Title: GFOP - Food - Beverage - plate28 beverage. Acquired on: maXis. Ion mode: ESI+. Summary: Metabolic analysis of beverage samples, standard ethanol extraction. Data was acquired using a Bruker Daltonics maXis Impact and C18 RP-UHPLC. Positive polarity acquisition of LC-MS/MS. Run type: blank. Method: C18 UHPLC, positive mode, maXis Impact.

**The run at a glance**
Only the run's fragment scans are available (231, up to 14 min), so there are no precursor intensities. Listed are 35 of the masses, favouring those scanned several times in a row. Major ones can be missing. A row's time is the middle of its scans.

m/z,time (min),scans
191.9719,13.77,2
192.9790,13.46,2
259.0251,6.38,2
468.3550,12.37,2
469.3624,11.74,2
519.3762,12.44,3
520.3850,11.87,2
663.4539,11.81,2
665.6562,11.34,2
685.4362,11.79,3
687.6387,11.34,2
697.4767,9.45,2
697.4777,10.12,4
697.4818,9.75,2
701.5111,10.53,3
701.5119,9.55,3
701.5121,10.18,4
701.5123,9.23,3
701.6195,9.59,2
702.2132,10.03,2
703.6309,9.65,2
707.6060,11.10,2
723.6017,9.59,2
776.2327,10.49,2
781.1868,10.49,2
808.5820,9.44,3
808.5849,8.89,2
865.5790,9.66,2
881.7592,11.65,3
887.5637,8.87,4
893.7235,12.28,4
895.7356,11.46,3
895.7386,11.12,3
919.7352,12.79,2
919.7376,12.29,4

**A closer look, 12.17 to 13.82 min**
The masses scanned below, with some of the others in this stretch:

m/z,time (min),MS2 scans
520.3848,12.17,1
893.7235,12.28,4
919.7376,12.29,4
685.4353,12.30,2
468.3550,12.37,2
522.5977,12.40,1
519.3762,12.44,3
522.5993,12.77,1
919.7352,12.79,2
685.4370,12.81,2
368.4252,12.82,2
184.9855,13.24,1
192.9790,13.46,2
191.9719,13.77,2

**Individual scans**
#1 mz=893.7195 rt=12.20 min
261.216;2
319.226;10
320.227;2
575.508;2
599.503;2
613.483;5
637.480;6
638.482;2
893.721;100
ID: Ion formula probably C55H98NaO7+.
Assigned peaks: 319.226: C20H31O3+; 637.480: C39H66NaO5+; 893.721: precursor

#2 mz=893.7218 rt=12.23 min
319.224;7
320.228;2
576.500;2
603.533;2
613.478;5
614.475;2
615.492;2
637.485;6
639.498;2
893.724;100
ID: Ion formula probably C55H98NaO7+.
Assigned peaks: 319.224: C18H32NaO3+; 613.478: C37H66NaO5+; 893.724: precursor

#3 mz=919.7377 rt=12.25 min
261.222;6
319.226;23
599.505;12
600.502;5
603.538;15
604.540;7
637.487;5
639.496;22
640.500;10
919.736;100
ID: Unassigned.

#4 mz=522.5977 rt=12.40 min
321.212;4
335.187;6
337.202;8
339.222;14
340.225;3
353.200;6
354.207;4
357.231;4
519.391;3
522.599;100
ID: Ion formula probably C36H76N+.

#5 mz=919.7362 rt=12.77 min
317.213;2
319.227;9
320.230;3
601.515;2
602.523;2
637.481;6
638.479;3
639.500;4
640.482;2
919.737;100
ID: Ion formula probably C57H100NaO7+.
Assigned peaks: 319.227: C20H31O3+; 601.515: C37H70NaO4+; 639.500: C41H67O5+; 919.737: precursor

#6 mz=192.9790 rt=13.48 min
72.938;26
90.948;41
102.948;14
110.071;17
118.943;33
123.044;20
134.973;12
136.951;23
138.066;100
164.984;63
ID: Likely inorganic or metal-containing ion.

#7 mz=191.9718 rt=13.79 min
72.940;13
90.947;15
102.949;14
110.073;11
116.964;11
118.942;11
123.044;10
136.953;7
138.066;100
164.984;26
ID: Unknown.

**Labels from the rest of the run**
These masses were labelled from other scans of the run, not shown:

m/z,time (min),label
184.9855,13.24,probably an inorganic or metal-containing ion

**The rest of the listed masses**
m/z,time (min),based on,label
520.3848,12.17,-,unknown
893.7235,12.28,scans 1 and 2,tentatively C55H98NaO7+
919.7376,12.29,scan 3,unknown
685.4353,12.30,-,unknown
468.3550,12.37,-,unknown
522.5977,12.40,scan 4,tentatively C36H76N+
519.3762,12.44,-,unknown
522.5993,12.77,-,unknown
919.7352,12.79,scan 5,tentatively C57H100NaO7+
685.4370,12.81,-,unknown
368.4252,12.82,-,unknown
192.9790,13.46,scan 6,probably an inorganic or metal-containing ion
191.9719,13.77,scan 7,unknown